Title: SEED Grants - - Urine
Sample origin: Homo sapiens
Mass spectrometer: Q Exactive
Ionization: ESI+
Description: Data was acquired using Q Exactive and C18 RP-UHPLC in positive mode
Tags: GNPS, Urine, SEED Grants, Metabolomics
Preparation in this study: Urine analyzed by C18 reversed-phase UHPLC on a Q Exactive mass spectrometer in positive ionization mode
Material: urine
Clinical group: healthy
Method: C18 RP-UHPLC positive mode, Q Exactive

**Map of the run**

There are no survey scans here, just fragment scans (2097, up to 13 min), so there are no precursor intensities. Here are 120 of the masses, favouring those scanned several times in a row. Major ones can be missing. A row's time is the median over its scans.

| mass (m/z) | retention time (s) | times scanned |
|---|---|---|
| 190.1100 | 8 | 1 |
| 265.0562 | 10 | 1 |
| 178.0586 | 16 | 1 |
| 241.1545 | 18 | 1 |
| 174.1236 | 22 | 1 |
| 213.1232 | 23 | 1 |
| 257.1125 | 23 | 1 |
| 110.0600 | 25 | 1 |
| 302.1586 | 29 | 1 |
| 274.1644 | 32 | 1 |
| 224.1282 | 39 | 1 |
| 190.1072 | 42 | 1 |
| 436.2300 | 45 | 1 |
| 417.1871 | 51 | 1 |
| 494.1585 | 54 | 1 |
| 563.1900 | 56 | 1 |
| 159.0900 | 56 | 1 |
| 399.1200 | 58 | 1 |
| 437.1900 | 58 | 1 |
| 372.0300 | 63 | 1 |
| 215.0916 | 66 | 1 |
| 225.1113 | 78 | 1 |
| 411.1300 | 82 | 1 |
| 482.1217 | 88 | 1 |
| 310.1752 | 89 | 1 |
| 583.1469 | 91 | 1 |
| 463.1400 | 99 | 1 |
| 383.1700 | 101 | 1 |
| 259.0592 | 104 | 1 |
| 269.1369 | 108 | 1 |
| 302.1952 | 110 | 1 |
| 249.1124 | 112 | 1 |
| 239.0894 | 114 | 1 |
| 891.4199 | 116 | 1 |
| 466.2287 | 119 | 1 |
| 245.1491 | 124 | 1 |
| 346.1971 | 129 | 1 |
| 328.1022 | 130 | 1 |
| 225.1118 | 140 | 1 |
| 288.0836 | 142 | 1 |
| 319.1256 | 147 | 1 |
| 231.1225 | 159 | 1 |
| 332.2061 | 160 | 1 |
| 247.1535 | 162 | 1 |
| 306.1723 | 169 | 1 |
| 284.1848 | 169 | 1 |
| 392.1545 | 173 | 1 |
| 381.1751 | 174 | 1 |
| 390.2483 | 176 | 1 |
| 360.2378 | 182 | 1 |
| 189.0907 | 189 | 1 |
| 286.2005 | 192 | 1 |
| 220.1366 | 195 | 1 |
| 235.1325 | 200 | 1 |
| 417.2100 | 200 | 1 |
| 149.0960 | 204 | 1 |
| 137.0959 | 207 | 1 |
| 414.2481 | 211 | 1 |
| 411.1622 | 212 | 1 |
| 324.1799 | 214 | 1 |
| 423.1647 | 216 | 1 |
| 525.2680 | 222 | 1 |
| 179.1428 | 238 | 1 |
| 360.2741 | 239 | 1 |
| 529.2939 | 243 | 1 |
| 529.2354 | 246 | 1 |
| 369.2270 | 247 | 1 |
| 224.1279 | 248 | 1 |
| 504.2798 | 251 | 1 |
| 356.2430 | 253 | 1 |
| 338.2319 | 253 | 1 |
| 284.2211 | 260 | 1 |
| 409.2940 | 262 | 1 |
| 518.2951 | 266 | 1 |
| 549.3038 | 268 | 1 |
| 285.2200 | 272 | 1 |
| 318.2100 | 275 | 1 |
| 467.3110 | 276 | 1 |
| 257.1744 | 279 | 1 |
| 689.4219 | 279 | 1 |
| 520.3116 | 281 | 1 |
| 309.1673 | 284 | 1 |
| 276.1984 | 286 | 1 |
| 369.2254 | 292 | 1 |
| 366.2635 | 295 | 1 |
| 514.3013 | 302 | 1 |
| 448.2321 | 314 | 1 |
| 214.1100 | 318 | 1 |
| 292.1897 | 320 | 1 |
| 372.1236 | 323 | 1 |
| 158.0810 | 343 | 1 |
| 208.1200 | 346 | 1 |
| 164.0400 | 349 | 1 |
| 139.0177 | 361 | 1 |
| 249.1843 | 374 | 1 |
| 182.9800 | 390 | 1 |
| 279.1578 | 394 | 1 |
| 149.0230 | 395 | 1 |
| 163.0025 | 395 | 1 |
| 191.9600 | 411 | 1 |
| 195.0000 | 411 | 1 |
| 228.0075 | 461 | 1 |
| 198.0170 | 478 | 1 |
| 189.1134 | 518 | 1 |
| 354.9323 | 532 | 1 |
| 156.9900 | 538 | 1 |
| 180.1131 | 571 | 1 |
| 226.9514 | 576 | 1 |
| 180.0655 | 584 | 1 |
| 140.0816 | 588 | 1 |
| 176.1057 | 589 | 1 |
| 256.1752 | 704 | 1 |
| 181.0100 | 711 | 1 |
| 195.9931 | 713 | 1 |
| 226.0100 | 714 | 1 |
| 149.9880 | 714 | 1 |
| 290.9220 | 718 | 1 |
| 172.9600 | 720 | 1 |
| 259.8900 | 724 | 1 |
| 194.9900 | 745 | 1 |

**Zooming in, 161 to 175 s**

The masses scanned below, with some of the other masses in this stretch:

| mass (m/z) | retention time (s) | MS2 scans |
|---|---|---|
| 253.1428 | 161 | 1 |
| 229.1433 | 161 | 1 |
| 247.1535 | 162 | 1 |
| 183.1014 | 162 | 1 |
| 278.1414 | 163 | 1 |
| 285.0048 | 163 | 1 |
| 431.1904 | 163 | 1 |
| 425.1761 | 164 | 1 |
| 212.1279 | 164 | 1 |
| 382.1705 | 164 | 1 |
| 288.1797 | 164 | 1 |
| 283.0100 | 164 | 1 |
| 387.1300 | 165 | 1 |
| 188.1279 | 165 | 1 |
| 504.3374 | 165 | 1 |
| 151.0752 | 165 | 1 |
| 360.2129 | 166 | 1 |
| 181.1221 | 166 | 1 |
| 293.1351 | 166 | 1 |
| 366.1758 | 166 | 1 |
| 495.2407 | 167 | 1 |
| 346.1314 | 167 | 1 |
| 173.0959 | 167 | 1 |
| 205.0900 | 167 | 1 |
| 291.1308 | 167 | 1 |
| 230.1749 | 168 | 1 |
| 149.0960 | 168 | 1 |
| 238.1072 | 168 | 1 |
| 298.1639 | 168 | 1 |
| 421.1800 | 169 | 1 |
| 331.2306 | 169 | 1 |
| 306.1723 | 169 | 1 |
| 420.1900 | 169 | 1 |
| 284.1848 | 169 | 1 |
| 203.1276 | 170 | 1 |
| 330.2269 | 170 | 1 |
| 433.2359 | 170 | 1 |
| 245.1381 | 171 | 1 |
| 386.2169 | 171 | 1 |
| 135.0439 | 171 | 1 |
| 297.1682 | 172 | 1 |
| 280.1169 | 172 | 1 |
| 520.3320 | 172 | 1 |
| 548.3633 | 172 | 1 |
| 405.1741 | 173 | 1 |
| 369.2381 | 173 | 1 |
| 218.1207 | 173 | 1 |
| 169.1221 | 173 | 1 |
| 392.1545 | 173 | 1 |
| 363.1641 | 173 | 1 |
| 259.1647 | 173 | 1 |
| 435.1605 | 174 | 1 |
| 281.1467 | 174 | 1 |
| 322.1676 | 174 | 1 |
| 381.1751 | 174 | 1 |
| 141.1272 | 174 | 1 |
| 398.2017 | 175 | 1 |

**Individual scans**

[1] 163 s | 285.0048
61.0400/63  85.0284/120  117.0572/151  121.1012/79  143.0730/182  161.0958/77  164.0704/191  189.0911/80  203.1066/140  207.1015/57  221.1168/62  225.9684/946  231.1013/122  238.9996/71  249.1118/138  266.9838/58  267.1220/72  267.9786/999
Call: Precursor loses NH3 to 267.9786. Small ions: 85.0284 C4H5O2+.

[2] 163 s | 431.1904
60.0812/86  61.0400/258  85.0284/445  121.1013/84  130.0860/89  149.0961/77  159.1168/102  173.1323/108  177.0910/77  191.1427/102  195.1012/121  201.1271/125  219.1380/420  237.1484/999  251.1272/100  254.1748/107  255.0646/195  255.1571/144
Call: Ion C20H31O10+, likely [M+H]+ of C20H30O10; structure open. (p = 0.85).
Annotated peaks: 85.0284 C4H5O2+; 121.1013 C9H13+; 149.0961 C10H13O+; 159.1168 C12H15+; 173.1323 C13H17+; 177.0910 C11H13O2+; 191.1427 C13H19O+; 195.1012 C11H15O3+; 201.1271 C14H17O+; 219.1380 C14H19O2+; 237.1484 C14H21O3+ (C6H10O7 lost); 251.1272 C14H19O4+ (C6H12O6 lost)

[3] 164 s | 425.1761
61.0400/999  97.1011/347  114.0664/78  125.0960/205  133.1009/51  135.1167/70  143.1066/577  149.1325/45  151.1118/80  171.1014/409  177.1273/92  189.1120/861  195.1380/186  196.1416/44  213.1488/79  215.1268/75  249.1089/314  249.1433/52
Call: Ranked ion formulas (unconfirmed): C16H29N2O11+, score 0.66. Top candidate: [M+H]+ of C16H28N2O11. If C16H29N2O11+: assigned product ions: 249.1433 C10H21N2O5+, 249.1089 C9H17N2O6+, 215.1268 C11H19O4+, 213.1488 C12H21O3+, 195.1380 C12H19O2+, 189.1120 C9H17O4+, 177.1273 C12H17O+, 171.1014 C9H15O3+, 151.1118 C10H15O+, 149.1325 C11H17+, 143.1066 C8H15O2+, 135.1167 C10H15+, 133.1009 C10H13+, 125.0960 C8H13O+, 97.1011 C7H13+.

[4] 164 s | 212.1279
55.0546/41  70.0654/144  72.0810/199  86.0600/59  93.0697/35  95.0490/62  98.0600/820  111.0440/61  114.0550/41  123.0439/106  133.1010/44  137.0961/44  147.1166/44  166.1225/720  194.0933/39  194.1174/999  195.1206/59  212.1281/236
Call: Ion C11H18NO3+, likely [M+H]+ of C11H17NO3; structure open. (p = 0.97).
Annotated peaks: 55.0546 C4H7+ (C7H11NO3 lost); 70.0654 C4H8N+ (C7H10O3 lost); 72.0810 C4H10N+ (C7H8O3 lost); 86.0600 C4H8NO+ (C7H10O2 lost); 95.0490 C6H7O+ (C5H11NO2 lost); 98.0600 C5H8NO+ (C6H10O2 lost); 111.0440 C6H7O2+ (C5H11NO lost); 114.0550 C5H8NO2+ (C6H10O lost); 123.0439 C7H7O2+ (C4H11NO lost); 133.1010 C10H13+ (CH5NO3 lost); 137.0961 C9H13O+ (C2H5NO2 lost); 166.1225 C10H16NO+ (CH2O2 lost); 194.1174 C11H16NO2+ (H2O lost); 212.1281 C11H18NO3+ precursor

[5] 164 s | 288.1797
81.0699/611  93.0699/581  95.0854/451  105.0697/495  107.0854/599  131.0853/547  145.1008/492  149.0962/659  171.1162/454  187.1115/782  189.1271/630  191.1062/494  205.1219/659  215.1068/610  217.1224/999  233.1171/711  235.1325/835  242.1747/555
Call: Ion formula C14H26NO5+; adduct and structure open. (p = 0.98).
Annotated peaks: 81.0699 C6H9+; 93.0699 C7H9+ (C7H17NO5 lost); 95.0854 C7H11+ (C7H15NO5 lost); 105.0697 C8H9+; 107.0854 C8H11+ (C6H15NO5 lost); 131.0853 C10H11+; 145.1008 C11H13+; 149.0962 C10H13O+; 171.1162 C13H15+; 187.1115 C13H15O+; 189.1271 C13H17O+; 191.1062 C12H15O2+; 205.1219 C13H17O2+; 217.1224 C14H17O2+; 235.1325 C14H19O3+ (2 H2O + NH3 lost); 242.1747 C13H24NO3+ (CH2O2 lost)

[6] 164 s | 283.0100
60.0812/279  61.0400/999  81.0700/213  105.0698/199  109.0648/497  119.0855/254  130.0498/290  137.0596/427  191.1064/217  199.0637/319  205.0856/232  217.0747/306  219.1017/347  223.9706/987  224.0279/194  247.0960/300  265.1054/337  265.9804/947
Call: Small ions: 81.0700 C6H9+, 60.0812 C3H10N+.

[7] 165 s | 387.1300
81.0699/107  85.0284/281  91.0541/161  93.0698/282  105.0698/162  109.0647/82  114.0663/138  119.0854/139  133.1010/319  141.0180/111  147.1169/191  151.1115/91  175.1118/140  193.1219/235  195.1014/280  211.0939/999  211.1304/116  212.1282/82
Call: Small ions: 147.1169 C11H15+, 133.1010 C10H13+, 119.0854 C9H11+, 109.0647 C7H9O+, 105.0698 C8H9+, 93.0698 C7H9+, 91.0541 C7H7+, 85.0284 C4H5O2+, 81.0699 C6H9+.

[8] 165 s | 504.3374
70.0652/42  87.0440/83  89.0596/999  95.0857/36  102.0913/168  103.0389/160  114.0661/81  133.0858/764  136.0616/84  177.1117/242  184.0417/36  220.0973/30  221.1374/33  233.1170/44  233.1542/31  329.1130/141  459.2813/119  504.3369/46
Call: Tentatively CCOCCOCCOCCOCCOCCOCCOCCOCCOCCOCCO (C22H46O11, [M+NH4]+). (p = 0.60).
Possible structures for C22H46O11 [M+NH4]+ (probability): CCOCCOCCOCCOCCOCCOCCOCCOCCOCCOCCO 0.60; OCCOCCOCCOCCOCCCCOCCOCCOCCOCCOCCO 0.03; other 0.37
Annotated peaks: 87.0440 C4H7O2+; 89.0596 C4H9O2+; 103.0389 C4H7O3+; 133.0858 C6H13O3+; 177.1117 C8H17O4+; 233.1170 C14H17O3+; 459.2813 C20H43O11+ (C2H7N lost); 504.3369 C22H50NO11+ precursor

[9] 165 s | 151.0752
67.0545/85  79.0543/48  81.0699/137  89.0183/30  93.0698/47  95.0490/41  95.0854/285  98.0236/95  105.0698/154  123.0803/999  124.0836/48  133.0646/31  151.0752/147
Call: Ion formula C9H11O2+; adduct and structure open. (p = 1.00).
Annotated peaks: 67.0545 C5H7+ (C4H4O2 lost); 79.0543 C6H7+ (C3H4O2 lost); 81.0699 C6H9+ (C3H2O2 lost); 93.0698 C7H9+ (C2H2O2 lost); 95.0490 C6H7O+ (C3H4O lost); 95.0854 C7H11+ (C2O2 lost); 105.0698 C8H9+ (CH2O2 lost); 123.0803 C8H11O+ (CO lost); 151.0752 C9H11O2+ precursor

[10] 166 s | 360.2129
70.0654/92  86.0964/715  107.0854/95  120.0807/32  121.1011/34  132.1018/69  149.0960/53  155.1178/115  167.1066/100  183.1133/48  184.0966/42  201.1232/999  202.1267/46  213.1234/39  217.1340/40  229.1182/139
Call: [M+H]+ of C16H29N3O6; a weak lead is Asp-Ile-Ile, CCC(C)C(NC(=O)C(NC(=O)C(N)CC(=O)O)C(C)CC)C(=O)O or something close to it. (p = 0.51).
Annotated peaks: 70.0654 C4H8N+; 86.0964 C5H12N+; 107.0854 C8H11+; 132.1018 C6H14NO2+; 149.0960 C10H13O+; 155.1178 C8H15N2O+; 167.1066 C10H15O2+ (C6H15N3O4 lost); 183.1133 C9H15N2O2+ (C7H15NO4 lost); 184.0966 C9H14NO3+ (C7H16N2O3 lost); 201.1232 C9H17N2O3+ (C7H13NO3 lost); 217.1340 C13H17N2O+; 229.1182 C10H17N2O4+ (C6H13NO2 lost)

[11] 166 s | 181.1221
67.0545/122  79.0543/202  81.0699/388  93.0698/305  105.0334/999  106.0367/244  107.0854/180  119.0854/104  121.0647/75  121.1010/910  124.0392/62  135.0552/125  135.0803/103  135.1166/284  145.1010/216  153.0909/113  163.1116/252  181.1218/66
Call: Ion formula C11H17O2+; adduct and structure open. (p = 1.00).
Annotated peaks: 67.0545 C5H7+ (C6H10O2 lost); 79.0543 C6H7+ (C5H10O2 lost); 81.0699 C6H9+ (C5H8O2 lost); 93.0698 C7H9+ (C4H8O2 lost); 107.0854 C8H11+ (C3H6O2 lost); 119.0854 C9H11+ (C2H6O2 lost); 121.0647 C8H9O+ (C3H8O lost); 121.1010 C9H13+ (C2H4O2 lost); 135.0803 C9H11O+ (C2H6O lost); 135.1166 C10H15+ (CH2O2 lost); 145.1010 C11H13+ (2 H2O lost); 153.0909 C9H13O2+ (C2H4 lost); 163.1116 C11H15O+ (H2O lost); 181.1218 C11H17O2+ precursor

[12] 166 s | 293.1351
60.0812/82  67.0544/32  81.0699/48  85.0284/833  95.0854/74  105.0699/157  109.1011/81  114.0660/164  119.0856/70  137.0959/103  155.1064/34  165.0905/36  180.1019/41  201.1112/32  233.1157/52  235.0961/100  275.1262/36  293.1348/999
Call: Best ion formula, uncertain: C14H22NaO5+. The call may need more than this one scan. (p = 0.58).
Annotated peaks: 81.0699 C6H9+; 85.0284 C4H5O2+; 95.0854 C7H11+ (C7H11NaO5 lost); 105.0699 C8H9+ (C6H13NaO5 lost); 109.1011 C8H13+ (C6H9NaO5 lost); 119.0856 C9H11+ (C5H11NaO5 lost); 137.0959 C9H13O+ (C5H9NaO4 lost); 155.1064 C9H15O2+ (C5H7NaO3 lost); 165.0905 C10H13O2+ (C4H9NaO3 lost); 233.1157 C12H18NaO3+ (C2H4O2 lost); 275.1262 C14H20NaO4+ (H2O lost); 293.1348 C14H22NaO5+ precursor

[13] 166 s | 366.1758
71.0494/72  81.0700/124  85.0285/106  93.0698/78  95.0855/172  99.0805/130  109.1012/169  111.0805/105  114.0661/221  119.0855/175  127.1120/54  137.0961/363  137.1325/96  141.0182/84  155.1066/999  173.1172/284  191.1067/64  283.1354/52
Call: Ion C15H28NO9+, likely [M+NH4]+ of C15H24O9; structure open. (p = 0.98).
Annotated peaks: 71.0494 C4H7O+; 81.0700 C6H9+; 85.0285 C4H5O2+; 93.0698 C7H9+; 95.0855 C7H11+; 99.0805 C6H11O+; 109.1012 C8H13+; 111.0805 C7H11O+; 119.0855 C9H11+; 127.1120 C8H15O+; 137.0961 C9H13O+; 137.1325 C10H17+; 141.0182 C6H5O4+; 155.1066 C9H15O2+; 173.1172 C9H17O3+ (C6H11NO6 lost); 191.1067 C12H15O2+

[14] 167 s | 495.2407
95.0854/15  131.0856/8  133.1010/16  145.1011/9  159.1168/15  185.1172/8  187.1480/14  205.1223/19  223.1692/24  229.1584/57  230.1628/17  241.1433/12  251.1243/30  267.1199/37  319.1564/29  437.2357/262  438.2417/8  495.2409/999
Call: Best ion formula, uncertain: C20H40NaO12+. This scan alone may not settle the call. (p = 0.77).
Annotated peaks: 95.0854 C7H11+; 133.1010 C10H13+; 159.1168 C12H15+; 187.1480 C14H19+; 205.1223 C13H17O2+; 223.1692 C14H23O2+; 229.1584 C16H21O+; 241.1433 C13H21O4+; 495.2409 C20H40NaO12+ precursor

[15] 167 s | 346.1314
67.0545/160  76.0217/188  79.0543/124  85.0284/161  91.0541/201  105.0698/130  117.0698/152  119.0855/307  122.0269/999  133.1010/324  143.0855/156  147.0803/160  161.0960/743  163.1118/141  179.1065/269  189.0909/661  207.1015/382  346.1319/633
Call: Ion C15H24NO6S+, likely [M+H]+ of C15H23NO6S; structure open. (p = 0.82).
Annotated peaks: 67.0545 C5H7+; 76.0217 C2H6NS+; 79.0543 C6H7+; 85.0284 C4H5O2+; 91.0541 C7H7+; 105.0698 C8H9+; 117.0698 C9H9+; 119.0855 C9H11+; 122.0269 C3H8NO2S+; 133.1010 C10H13+; 143.0855 C11H11+; 147.0803 C10H11O+ (C5H13NO5S lost); 161.0960 C11H13O+ (C4H11NO5S lost); 163.1118 C11H15O+ (C4H9NO5S lost); 179.1065 C11H15O2+ (C4H9NO4S lost); 189.0909 C12H13O2+; 207.1015 C12H15O3+ (C3H9NO3S lost); 346.1319 C15H24NO6S+ precursor

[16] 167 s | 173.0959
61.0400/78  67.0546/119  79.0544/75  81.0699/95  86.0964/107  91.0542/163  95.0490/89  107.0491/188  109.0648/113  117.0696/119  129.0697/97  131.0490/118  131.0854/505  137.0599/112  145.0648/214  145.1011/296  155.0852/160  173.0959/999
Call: Precursor ion composition C12H13O+; no structure assigned.
Annotated peaks: 67.0546 C5H7+ (C7H6O lost); 79.0544 C6H7+ (C6H6O lost); 81.0699 C6H9+ (C6H4O lost); 91.0542 C7H7+ (C5H6O lost); 95.0490 C6H7O+ (C6H6 lost); 107.0491 C7H7O+ (C5H6 lost); 109.0648 C7H9O+ (C5H4 lost); 117.0696 C9H9+ (C3H4O lost); 129.0697 C10H9+ (C2H4O lost); 131.0490 C9H7O+ (C3H6 lost); 131.0854 C10H11+ (C2H2O lost); 145.0648 C10H9O+ (C2H4 lost); 145.1011 C11H13+ (CO lost); 155.0852 C12H11+ (H2O lost); 173.0959 C12H13O+ precursor

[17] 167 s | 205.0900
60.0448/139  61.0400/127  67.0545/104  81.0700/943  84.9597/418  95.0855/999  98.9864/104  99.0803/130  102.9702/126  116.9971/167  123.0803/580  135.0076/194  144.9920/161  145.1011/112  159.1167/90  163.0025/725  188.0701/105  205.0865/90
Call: Best ion formula, uncertain: C9H17O3S+. (p = 0.51).
Annotated peaks: 67.0545 C5H7+ (C4H10O3S lost); 81.0700 C6H9+ (C3H8O3S lost); 95.0855 C7H11+ (C2H6O3S lost); 99.0803 C6H11O+ (C3H6O2S lost); 123.0803 C8H11O+

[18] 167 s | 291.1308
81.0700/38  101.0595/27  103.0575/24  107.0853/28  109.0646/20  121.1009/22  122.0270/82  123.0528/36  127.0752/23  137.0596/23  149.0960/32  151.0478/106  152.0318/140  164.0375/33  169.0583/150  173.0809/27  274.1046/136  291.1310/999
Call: Ion C13H20N2NaO4+, likely [M+Na]+ of C13H20N2O4; structure open. (p = 0.81).
Annotated peaks: 81.0700 C6H9+; 101.0595 C5H9O2+ (C8H11N2NaO2 lost); 107.0853 C8H11+ (C5H9N2NaO4 lost); 109.0646 C7H9O+ (C6H11N2NaO3 lost); 121.1009 C9H13+ (C4H7N2NaO4 lost); 123.0528 C4H8N2NaO+ (C9H12O3 lost); 127.0752 C7H11O2+ (C6H9N2NaO2 lost); 137.0596 C8H9O2+ (C5H11N2NaO2 lost); 149.0960 C10H13O+ (C3H7N2NaO3 lost); 151.0478 C5H8N2NaO2+ (C8H12O2 lost); 152.0318 C5H7NNaO3+ (C8H13NO lost); 169.0583 C5H10N2NaO3+ (C8H10O lost); 173.0809 C8H13O4+ (C5H7N2Na lost); 274.1046 C13H17NNaO4+ (NH3 lost); 291.1310 C13H20N2NaO4+ precursor

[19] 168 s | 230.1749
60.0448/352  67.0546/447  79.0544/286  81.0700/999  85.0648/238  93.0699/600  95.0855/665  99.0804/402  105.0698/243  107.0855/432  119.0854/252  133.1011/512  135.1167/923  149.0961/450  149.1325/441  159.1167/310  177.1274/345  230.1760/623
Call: Ion formula C12H24NO3+; adduct and structure open. (p = 1.00).
Annotated peaks: 67.0546 C5H7+ (C7H17NO3 lost); 79.0544 C6H7+; 81.0700 C6H9+ (C6H15NO3 lost); 85.0648 C5H9O+ (C7H15NO2 lost); 93.0699 C7H9+; 95.0855 C7H11+ (C5H13NO3 lost); 99.0804 C6H11O+ (C6H13NO2 lost); 105.0698 C8H9+; 107.0855 C8H11+; 119.0854 C9H11+; 133.1011 C10H13+; 135.1167 C10H15+; 149.0961 C10H13O+; 149.1325 C11H17+; 159.1167 C12H15+; 177.1274 C12H17O+ (2 H2O + NH3 lost); 230.1760 C12H24NO3+ precursor

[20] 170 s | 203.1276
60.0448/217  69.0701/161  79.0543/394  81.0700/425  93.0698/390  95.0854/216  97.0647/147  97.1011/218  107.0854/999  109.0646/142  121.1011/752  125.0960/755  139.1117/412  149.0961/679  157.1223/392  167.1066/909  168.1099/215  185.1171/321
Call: Ion C10H19O4+, likely [M+H]+ of C10H18O4; structure open. (p = 0.92).
Annotated peaks: 69.0701 C5H9+ (C5H10O4 lost); 79.0543 C6H7+; 81.0700 C6H9+ (C4H10O4 lost); 93.0698 C7H9+; 95.0854 C7H11+ (C3H8O4 lost); 97.0647 C6H9O+ (C4H10O3 lost); 97.1011 C7H13+ (C3H6O4 lost); 107.0854 C8H11+; 109.0646 C7H9O+; 121.1011 C9H13+; 125.0960 C8H13O+ (C2H6O3 lost); 139.1117 C9H15O+ (CH2O2 + H2O lost); 149.0961 C10H13O+ (3 H2O lost); 157.1223 C9H17O2+ (CH2O2 lost); 167.1066 C10H15O2+ (2 H2O lost); 185.1171 C10H17O3+ (H2O lost)

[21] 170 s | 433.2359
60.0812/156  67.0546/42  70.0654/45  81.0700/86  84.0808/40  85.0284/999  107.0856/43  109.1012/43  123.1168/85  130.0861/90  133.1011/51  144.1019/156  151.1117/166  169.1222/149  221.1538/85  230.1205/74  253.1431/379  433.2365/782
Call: Ion C20H37N2O6S+, likely [M+H]+ of C20H36N2O6S; structure open. (p = 0.91).
Possible structures for C20H36N2O6S [M+H]+ (probability): CCCCCC=CC(CC(=O)OC(CC(=O)[O-])C[N+](C)(C)C)SCC(N)C(=O)O (in silico) 0.14; CCCCCC=CC(CC(=O)OC(CCC(=O)[O-])[N+](C)(C)C)SCC(N)C(=O)O (in silico) 0.03; other 0.83
Annotated peaks: 60.0812 C3H10N+; 67.0546 C5H7+; 70.0654 C4H8N+; 81.0700 C6H9+; 85.0284 C4H5O2+; 107.0856 C8H11+; 109.1012 C8H13+; 123.1168 C9H15+; 130.0861 C6H12NO2+; 133.1011 C10H13+; 144.1019 C7H14NO2+; 151.1117 C10H15O+; 169.1222 C10H17O2+; 221.1538 C14H21O2+; 230.1205 C11H20NO2S+; 253.1431 C14H21O4+ (C6H16N2O2S lost); 433.2365 C20H37N2O6S+ precursor

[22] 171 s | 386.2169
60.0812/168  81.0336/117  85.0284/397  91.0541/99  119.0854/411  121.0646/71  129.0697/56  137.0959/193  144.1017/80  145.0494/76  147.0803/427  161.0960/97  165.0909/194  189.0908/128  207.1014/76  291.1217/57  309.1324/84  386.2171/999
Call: Ion C19H32NO7+, likely [M+H]+ of C19H31NO7; structure open. (p = 0.91). Class: Fatty Acyls.
Annotated peaks: 60.0812 C3H10N+; 81.0336 C5H5O+; 85.0284 C4H5O2+; 91.0541 C7H7+; 119.0854 C9H11+; 121.0646 C8H9O+; 129.0697 C10H9+; 137.0959 C9H13O+; 144.1017 C7H14NO2+; 145.0494 C6H9O4+; 147.0803 C10H11O+; 161.0960 C11H13O+; 165.0909 C10H13O2+; 189.0908 C12H13O2+; 207.1014 C12H15O3+ (C7H17NO4 lost); 291.1217 C16H19O5+; 309.1324 C16H21O6+; 386.2171 C19H32NO7+ precursor

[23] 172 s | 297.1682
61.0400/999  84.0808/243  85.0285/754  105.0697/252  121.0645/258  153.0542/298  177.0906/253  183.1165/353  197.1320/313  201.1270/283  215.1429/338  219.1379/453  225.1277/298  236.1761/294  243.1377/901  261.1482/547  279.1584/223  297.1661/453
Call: Precursor loses H2O to 279.1584, 2 H2O to 261.1482, 3 H2O to 243.1377. Small ions: 105.0697 C8H9+, 85.0285 C4H5O2+, 84.0808 C5H10N+.

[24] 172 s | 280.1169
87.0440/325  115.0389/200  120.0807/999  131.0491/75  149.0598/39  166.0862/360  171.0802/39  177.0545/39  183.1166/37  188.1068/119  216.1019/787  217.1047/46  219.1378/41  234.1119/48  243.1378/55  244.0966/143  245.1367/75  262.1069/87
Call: Ion C14H18NO5+, likely [M+H]+ of C14H17NO5; structure open. (p = 0.96). Class: Carboxylic acids and derivatives.
Possible structures for C14H17NO5 [M+H]+ (probability): 5-[[(1S)-1-carboxy-2-phenylethyl]amino]-5-oxopentanoic acid, O=C(O)CCCC(=O)NC(Cc1ccccc1)C(=O)O 0.14; CC(CC(=O)NC(Cc1ccccc1)C(=O)O)C(=O)O (in silico) 0.04; CC(CC(=O)O)C(=O)NC(Cc1ccccc1)C(=O)O (in silico) 0.04; other 0.78
Annotated peaks: 87.0440 C4H7O2+ (C10H11NO3 lost); 115.0389 C5H7O3+ (C9H11NO2 lost); 120.0807 C8H10N+ (C6H8O5 lost); 131.0491 C9H7O+ (C5H11NO4 lost); 166.0862 C9H12NO2+ (C5H6O3 lost); 188.1068 C12H14NO+ (C2H4O4 lost); 216.1019 C13H14NO2+ (CH2O2 + H2O lost); 234.1119 C13H16NO3+ (CH2O2 lost); 244.0966 C14H14NO3+ (2 H2O lost); 262.1069 C14H16NO4+ (H2O lost)

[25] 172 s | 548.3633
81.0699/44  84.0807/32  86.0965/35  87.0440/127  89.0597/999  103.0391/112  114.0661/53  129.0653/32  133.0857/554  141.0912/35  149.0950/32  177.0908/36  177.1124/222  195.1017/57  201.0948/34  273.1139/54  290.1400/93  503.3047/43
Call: Ion C24H54NO12+, likely [M+NH4]+ of C24H50O12; structure open. (p = 0.90). Class: Organooxygen compounds.
Possible structures for C24H50O12 [M+NH4]+ (probability): CCOCCOCCOCCOCCOCCOCCOCCOCCOCCOCCOCCO (in silico) 0.13; other 0.87
Annotated peaks: 81.0699 C6H9+; 87.0440 C4H7O2+; 89.0597 C4H9O2+; 103.0391 C4H7O3+; 133.0857 C6H13O3+; 177.1124 C8H17O4+; 195.1017 C11H15O3+; 290.1400 C16H20NO4+; 503.3047 C22H47O12+ (C2H7N lost)

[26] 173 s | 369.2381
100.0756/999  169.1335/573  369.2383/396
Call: Best ion formula, uncertain: C19H33N2O5+. (p = 0.90).
Annotated peaks: 100.0756 C5H10NO+; 169.1335 C9H17N2O+; 369.2383 C19H33N2O5+ precursor

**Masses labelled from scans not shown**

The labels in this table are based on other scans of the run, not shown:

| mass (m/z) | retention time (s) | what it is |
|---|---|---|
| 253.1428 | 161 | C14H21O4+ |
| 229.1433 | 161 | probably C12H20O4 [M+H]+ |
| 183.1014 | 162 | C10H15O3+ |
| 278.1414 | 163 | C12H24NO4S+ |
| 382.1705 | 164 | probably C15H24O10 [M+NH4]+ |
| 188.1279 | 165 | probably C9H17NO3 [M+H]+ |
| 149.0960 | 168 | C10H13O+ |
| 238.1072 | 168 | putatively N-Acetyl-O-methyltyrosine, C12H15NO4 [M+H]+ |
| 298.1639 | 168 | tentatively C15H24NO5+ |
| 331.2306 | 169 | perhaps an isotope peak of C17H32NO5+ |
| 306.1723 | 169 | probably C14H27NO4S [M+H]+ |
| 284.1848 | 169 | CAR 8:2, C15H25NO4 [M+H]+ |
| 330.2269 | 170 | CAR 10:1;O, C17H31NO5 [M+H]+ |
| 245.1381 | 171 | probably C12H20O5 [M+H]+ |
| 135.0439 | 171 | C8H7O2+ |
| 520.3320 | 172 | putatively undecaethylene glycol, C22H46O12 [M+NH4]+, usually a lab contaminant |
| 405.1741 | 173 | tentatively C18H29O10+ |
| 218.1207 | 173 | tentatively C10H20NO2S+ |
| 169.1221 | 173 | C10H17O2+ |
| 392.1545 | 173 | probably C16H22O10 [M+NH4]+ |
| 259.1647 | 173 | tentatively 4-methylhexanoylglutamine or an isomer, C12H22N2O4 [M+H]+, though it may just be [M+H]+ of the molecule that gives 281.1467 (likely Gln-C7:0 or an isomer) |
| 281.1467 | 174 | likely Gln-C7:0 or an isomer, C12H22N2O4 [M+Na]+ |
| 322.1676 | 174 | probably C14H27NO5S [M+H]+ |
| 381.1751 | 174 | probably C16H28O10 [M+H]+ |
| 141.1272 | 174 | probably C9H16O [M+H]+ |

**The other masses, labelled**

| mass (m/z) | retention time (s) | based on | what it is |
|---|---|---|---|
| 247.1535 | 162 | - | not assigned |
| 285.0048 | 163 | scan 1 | not assigned |
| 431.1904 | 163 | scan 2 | probably C20H30O10 [M+H]+ |
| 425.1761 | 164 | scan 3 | not assigned |
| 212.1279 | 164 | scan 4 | probably C11H17NO3 [M+H]+ |
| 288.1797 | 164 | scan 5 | C14H26NO5+ |
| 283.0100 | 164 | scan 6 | not assigned |
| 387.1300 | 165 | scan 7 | not assigned |
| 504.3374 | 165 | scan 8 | tentatively CCOCCOCCOCCOCCOCCOCCOCCOCCOCCOCCO, C22H46O11 [M+NH4]+, usually a lab contaminant |
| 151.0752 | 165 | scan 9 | C9H11O2+ |
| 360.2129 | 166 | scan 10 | tentatively Asp-Ile-Ile or an isomer, C16H29N3O6 [M+H]+ |
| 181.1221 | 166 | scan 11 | C11H17O2+ |
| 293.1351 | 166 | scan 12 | tentatively C14H22NaO5+ |
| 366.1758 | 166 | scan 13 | probably C15H24O9 [M+NH4]+ |
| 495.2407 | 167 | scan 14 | tentatively C20H40NaO12+ |
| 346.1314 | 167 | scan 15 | probably C15H23NO6S [M+H]+ |
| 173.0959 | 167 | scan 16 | C12H13O+ |
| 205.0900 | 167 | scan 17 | tentatively C9H17O3S+ |
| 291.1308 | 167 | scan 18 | probably C13H20N2O4 [M+Na]+ |
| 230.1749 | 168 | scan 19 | C12H24NO3+ |
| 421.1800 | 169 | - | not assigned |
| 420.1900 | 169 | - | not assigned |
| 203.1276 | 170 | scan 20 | probably C10H18O4 [M+H]+ |
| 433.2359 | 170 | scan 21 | probably C20H36N2O6S [M+H]+ |
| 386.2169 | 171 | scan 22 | probably C19H31NO7 [M+H]+ |
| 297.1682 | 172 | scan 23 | not assigned |
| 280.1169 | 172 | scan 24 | probably C14H17NO5 [M+H]+ |
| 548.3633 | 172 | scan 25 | probably C24H50O12 [M+NH4]+ |
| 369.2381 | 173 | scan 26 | tentatively C19H33N2O5+ |
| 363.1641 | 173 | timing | probably [M+H-H2O]+ of the molecule that gives 381.1751 (C16H28O10) |
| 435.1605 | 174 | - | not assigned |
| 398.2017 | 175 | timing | probably [M+NH4]+ of the molecule that gives 381.1751 (C16H28O10) |

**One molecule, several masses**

- At 174 s, 3 masses probably come from one molecule, C16H28O10: 381.1751 [M+H]+, 398.2017 [M+NH4]+ and 363.1641 [M+H-H2O]+.